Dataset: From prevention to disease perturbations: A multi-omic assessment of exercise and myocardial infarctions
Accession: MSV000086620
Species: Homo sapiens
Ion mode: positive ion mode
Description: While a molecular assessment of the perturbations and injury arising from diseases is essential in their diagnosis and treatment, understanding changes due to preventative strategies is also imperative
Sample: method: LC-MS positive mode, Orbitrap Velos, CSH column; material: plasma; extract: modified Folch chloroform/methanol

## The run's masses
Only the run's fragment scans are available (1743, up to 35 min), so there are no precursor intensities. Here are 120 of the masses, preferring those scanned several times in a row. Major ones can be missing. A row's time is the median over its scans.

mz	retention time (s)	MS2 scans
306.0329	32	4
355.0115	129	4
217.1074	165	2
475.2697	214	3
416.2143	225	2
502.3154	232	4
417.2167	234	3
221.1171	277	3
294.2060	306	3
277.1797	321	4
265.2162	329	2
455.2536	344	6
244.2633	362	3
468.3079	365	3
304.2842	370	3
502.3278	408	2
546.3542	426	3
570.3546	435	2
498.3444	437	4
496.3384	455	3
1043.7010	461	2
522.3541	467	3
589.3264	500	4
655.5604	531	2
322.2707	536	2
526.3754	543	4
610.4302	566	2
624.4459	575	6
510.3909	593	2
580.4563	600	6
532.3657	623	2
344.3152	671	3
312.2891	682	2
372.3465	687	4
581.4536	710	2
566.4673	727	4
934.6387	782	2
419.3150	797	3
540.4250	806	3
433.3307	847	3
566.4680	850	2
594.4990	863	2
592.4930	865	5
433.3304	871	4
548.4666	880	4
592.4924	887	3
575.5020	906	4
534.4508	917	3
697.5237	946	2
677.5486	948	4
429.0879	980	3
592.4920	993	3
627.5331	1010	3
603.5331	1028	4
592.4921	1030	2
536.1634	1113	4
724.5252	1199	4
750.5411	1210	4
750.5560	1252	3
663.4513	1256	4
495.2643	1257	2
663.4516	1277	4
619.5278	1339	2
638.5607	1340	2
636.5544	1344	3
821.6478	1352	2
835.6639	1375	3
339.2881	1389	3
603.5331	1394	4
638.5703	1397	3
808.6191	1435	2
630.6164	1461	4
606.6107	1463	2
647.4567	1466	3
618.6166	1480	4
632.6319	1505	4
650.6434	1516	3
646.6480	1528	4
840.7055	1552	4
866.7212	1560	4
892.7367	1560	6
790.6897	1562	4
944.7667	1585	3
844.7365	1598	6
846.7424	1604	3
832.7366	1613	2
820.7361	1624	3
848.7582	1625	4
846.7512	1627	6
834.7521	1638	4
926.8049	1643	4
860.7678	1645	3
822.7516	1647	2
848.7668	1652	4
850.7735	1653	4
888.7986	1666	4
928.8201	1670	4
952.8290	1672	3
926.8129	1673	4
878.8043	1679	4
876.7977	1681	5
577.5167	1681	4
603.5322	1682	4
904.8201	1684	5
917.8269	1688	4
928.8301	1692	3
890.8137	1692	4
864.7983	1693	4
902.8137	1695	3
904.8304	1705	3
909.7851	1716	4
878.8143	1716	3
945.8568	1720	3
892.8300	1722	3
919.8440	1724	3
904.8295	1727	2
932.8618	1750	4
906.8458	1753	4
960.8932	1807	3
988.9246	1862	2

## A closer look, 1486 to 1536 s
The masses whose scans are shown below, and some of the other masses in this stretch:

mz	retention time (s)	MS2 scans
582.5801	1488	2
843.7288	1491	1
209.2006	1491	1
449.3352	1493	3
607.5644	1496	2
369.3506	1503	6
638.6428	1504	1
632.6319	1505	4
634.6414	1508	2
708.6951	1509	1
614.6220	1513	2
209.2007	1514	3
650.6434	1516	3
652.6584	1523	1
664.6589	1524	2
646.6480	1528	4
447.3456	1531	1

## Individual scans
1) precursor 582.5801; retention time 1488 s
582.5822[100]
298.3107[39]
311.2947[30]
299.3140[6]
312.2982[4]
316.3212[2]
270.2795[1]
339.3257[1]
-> Ion formula C37H76NO3+; adduct and structure open. Estimated probability 0.95.
Fragment ions:
  582.5822 = precursor
  316.3212 = C19H42NO2+
  311.2947 = C20H39O2+
  298.3107 = C19H40NO+

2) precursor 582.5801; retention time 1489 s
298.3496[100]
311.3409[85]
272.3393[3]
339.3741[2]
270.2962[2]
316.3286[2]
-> Ion formula probably C37H76NO3+. This scan alone may not settle the call.

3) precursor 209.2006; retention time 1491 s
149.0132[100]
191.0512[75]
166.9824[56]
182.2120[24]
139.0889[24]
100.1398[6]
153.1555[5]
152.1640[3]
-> Ion formula C13H25N2+; adduct and structure open. This scan alone may not settle the call. Much of the strong signal is not assigned to this ion.

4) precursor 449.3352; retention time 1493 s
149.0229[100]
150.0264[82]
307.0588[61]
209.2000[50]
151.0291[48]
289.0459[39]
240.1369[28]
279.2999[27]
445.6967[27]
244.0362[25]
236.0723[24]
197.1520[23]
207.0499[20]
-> Ion formula probably C26H45N2O4+. This scan alone may not settle the call.

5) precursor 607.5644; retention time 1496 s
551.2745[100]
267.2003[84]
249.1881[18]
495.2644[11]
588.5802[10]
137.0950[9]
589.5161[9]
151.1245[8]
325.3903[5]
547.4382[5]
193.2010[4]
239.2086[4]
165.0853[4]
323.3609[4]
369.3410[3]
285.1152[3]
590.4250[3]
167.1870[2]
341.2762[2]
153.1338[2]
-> Ion formula C39H75O4+; adduct and structure open. This scan alone may not settle the call.

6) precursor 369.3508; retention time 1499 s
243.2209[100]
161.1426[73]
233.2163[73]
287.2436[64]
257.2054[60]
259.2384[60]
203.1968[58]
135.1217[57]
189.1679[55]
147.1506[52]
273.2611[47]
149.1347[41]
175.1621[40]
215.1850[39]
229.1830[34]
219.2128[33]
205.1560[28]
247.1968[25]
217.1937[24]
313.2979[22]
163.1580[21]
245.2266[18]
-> Ion formula probably C27H45+. This scan alone may not settle the call. Much of the strong signal is not assigned to this ion.

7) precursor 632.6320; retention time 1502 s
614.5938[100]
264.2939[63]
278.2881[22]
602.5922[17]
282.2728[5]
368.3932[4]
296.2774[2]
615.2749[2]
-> Ion formula probably C42H82NO2+. This scan alone may not settle the call.

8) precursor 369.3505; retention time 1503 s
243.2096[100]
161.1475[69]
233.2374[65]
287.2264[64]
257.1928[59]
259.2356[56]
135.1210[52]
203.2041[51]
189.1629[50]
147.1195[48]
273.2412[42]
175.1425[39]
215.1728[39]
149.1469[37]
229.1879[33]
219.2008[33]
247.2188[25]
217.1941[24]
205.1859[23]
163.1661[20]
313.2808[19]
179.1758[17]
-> Ion formula probably C27H45+. Much of the strong signal is not assigned to this ion.

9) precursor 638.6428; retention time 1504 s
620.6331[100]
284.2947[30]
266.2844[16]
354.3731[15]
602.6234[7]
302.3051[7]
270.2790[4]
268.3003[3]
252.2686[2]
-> Likely the lipid Cer 41:0;O2 (C41H83NO3, [M+H]+). Estimated probability 0.82.
Fragment ions:
  620.6331 = C41H82NO2+ (H2O lost)
  602.6234 = C41H80NO+ (2 H2O lost)
  354.3731 = C23H48NO+
  302.3051 = C18H40NO2+
  284.2947 = C18H38NO+
  270.2790 = C17H36NO+
  266.2844 = C18H36N+

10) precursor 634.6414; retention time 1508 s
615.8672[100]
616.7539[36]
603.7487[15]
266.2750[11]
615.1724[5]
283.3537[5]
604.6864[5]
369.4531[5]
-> Reads as inorganic or metal-containing ion. Estimated probability 0.65.

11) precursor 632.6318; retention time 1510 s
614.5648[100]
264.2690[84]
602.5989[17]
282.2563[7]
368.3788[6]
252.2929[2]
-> Level 3: Cer 18:1;O2/24:0 | C42H83NO3 | [M+H-H2O]+.
Fragment ions:
  264.2690 = C18H34N+

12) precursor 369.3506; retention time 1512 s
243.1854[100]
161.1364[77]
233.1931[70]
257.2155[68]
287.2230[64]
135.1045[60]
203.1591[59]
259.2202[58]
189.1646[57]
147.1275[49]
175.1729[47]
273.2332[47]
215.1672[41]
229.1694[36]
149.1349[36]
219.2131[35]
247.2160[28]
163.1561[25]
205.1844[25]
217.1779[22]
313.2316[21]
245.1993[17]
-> Ion formula probably C27H45+. This scan alone may not settle the call. Much of the strong signal is not assigned to this ion.

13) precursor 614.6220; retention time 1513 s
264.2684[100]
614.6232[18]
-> Tentatively the lipid Cer 42:1;O2 (C42H83NO3, [M+H-2H2O]+). Estimated probability 0.59.
Fragment ions:
  614.6232 = precursor
  264.2684 = C18H34N+

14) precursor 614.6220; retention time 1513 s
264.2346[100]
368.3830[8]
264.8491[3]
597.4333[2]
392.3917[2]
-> Ion formula C42H80NO+; adduct and structure open. This scan alone may not settle the call.

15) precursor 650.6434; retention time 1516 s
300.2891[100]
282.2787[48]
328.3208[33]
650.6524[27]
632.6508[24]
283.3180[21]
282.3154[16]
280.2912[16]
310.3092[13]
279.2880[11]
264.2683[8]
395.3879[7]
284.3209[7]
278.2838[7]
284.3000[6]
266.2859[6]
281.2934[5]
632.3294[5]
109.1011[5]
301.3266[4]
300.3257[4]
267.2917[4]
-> Likely formula C42H85NO4 ([M+H-H2O]+, ion C42H84NO3+). Estimated probability 0.75. Class: Sphingolipids.
Fragment ions:
  395.3879 = C26H51O2+
  328.3208 = C20H42NO2+
  310.3092 = C20H40NO+
  300.3257 = C19H42NO+
  300.2891 = C18H38NO2+
  282.3154 = C19H40N+
  282.2787 = C18H36NO+
  278.2838 = C19H36N+
  264.2683 = C18H34N+
  109.1011 = C8H13+

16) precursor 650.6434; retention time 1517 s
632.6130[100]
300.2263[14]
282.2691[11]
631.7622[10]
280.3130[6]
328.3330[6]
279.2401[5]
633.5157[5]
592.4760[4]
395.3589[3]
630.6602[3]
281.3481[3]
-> Ion formula C42H84NO3+; adduct and structure open. This scan alone may not settle the call.

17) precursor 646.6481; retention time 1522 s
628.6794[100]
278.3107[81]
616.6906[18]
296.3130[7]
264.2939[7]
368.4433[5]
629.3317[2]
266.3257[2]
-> Ion formula C43H84NO2+; adduct and structure open. This scan alone may not settle the call. Much of the strong signal is not assigned to this ion.

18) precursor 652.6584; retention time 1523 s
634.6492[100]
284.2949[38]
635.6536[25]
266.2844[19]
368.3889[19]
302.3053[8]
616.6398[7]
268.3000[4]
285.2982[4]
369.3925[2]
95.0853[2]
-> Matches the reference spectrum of Cer 42:0;O2: C42H85NO3, ion [M+H]+. Only the total of carbons and double bonds is known.
Fragment ions:
  634.6492 = C42H84NO2+ (H2O lost)
  616.6398 = C42H82NO+ (2 H2O lost)
  368.3889 = C24H50NO+
  302.3053 = C18H40NO2+
  284.2949 = C18H38NO+
  268.3000 = C18H38N+
  266.2844 = C18H36N+
  95.0853 = C7H11+

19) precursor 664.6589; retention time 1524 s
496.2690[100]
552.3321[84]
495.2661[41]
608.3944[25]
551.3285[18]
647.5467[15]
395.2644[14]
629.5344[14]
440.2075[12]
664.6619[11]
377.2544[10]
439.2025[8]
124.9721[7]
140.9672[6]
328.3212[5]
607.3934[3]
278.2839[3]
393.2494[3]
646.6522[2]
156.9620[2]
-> Ion formula probably C43H86NO3+. Much of the strong signal is not assigned to this ion.

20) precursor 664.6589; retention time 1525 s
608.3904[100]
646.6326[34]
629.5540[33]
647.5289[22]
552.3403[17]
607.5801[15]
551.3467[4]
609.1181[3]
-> Ion formula probably C43H86NO3+. Much of the strong signal is not assigned to this ion.

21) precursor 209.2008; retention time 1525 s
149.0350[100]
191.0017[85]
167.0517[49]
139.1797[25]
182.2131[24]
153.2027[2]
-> Ion formula C13H25N2+; adduct and structure open. This scan alone may not settle the call. Much of the strong signal is not assigned to this ion.

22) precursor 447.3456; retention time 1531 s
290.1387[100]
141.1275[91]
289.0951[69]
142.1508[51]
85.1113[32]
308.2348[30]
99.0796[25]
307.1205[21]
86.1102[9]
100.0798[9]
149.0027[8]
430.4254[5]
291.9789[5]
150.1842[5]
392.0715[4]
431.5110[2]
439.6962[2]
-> Ion formula probably C28H47O4+. Much of the strong signal is not assigned to this ion.

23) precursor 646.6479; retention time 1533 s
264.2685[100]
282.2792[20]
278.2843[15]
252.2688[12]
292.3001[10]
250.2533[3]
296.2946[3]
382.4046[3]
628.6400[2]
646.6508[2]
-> Cer 18:1;O2/25:0, C43H85NO3, [M+H-H2O]+; ceramide by its class-specific fragments.
Fragment ions:
  646.6508 = precursor
  292.3001 = C20H38N+
  282.2792 = C18H36NO+
  278.2843 = C19H36N+
  264.2685 = C18H34N+
  252.2688 = C17H34N+

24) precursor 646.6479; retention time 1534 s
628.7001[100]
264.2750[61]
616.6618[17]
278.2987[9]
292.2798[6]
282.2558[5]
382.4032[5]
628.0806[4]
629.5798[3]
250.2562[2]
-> Ion formula C43H84NO2+; adduct and structure open. This scan alone may not settle the call. Much of the strong signal is not assigned to this ion.

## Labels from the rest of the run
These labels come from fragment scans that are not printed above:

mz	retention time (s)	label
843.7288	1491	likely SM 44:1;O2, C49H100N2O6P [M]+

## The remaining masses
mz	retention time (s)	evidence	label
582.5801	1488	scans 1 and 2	C37H76NO3+
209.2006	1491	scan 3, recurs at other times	probably C13H25N2+ (the spectrum may be mixed) (perhaps background, or a peak's tail)
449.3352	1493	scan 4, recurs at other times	tentatively C26H45N2O4+ (perhaps background, or a peak's tail)
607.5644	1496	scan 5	probably C39H75O4+
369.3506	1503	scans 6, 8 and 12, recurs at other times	tentatively C27H45+ (the spectrum may be mixed) (perhaps background, or a peak's tail)
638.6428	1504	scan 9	likely Cer 41:0;O2, C41H83NO3 [M+H]+
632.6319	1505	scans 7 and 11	Cer 18:1;O2/24:0, C42H83NO3 [M+H-H2O]+
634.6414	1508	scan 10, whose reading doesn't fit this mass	no label
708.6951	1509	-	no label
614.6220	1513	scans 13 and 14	tentatively Cer 42:1;O2, C42H83NO3 [M+H-2H2O]+
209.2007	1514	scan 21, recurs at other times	probably C13H25N2+ (the spectrum may be mixed) (perhaps background, or a peak's tail)
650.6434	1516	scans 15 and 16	probably C42H85NO4 [M+H-H2O]+
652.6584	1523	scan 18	putatively Cer 42:0;O2, C42H85NO3 [M+H]+
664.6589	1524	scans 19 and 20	tentatively C43H86NO3+ (the spectrum may be mixed)
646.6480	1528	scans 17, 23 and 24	Cer 18:1;O2/25:0, C43H85NO3 [M+H-H2O]+
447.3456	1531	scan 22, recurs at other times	tentatively C28H47O4+ (the spectrum may be mixed) (perhaps background, or a peak's tail)